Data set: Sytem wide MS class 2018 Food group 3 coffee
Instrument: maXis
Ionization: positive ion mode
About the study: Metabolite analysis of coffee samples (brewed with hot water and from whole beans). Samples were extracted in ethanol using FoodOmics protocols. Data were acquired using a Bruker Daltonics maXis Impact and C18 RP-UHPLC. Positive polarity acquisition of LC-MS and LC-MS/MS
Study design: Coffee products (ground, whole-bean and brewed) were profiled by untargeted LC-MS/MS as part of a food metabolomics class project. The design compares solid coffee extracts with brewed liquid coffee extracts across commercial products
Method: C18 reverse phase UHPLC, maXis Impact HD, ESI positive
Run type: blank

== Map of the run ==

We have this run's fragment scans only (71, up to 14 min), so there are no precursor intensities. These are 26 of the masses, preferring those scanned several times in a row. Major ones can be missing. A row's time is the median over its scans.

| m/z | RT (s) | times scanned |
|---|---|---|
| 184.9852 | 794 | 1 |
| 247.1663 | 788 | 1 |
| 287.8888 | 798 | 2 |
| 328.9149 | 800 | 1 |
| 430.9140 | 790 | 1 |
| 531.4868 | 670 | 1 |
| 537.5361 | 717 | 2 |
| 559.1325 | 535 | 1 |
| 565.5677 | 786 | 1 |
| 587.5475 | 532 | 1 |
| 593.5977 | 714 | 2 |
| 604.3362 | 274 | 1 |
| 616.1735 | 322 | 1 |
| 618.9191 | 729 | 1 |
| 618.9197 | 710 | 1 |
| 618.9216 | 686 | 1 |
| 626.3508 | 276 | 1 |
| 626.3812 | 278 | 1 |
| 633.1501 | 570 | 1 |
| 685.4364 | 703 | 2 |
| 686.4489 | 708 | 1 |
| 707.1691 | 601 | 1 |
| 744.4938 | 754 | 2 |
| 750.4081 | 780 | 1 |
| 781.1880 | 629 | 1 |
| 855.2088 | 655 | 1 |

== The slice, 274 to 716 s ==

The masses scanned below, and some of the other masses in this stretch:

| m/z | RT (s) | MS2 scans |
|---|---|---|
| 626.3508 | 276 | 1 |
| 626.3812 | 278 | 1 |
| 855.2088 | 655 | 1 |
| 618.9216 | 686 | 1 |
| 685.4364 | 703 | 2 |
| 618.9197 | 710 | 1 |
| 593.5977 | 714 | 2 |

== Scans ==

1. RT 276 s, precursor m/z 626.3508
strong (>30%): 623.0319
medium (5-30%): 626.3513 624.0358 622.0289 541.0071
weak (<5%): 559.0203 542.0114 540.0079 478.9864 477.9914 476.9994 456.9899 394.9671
Tentative composition C32H52NO11+. A better scan would help confirm this. Some main peaks are unassigned, so the spectrum may be mixed.

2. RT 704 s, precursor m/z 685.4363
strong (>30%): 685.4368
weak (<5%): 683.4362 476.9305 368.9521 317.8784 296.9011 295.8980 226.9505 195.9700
Composition C42H63NaO4P+; not identified further. Another ion of the same compound would help confirm this.

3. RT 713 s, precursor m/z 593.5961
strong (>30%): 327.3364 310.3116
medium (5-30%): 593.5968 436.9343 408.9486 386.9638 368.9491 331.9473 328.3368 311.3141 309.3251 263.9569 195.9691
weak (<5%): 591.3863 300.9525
Likely CCCCCCCCCCCCCCCCCC(=O)NCCNC(=O)CCCCCCCCCCCCCCCCC or a close isomer (C38H76N2O2, [M+H]+). Class: Fatty Acyls.
Peak assignments:
- 593.5968 precursor
- 327.3364 C20H43N2O+
- 310.3116 C20H40NO+
- 309.3251 C20H41N2+

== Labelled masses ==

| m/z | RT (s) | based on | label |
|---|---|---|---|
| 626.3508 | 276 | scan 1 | tentatively C32H52NO11+ (the spectrum may be mixed) |
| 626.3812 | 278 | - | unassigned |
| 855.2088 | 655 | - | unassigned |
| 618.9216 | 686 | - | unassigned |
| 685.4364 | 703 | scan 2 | probably C42H63NaO4P+ |
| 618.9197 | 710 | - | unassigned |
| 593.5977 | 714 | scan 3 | likely CCCCCCCCCCCCCCCCCC(=O)NCCNC(=O)CCCCCCCCCCCCCCCCC or an isomer, C38H76N2O2 [M+H]+, usually a lab contaminant |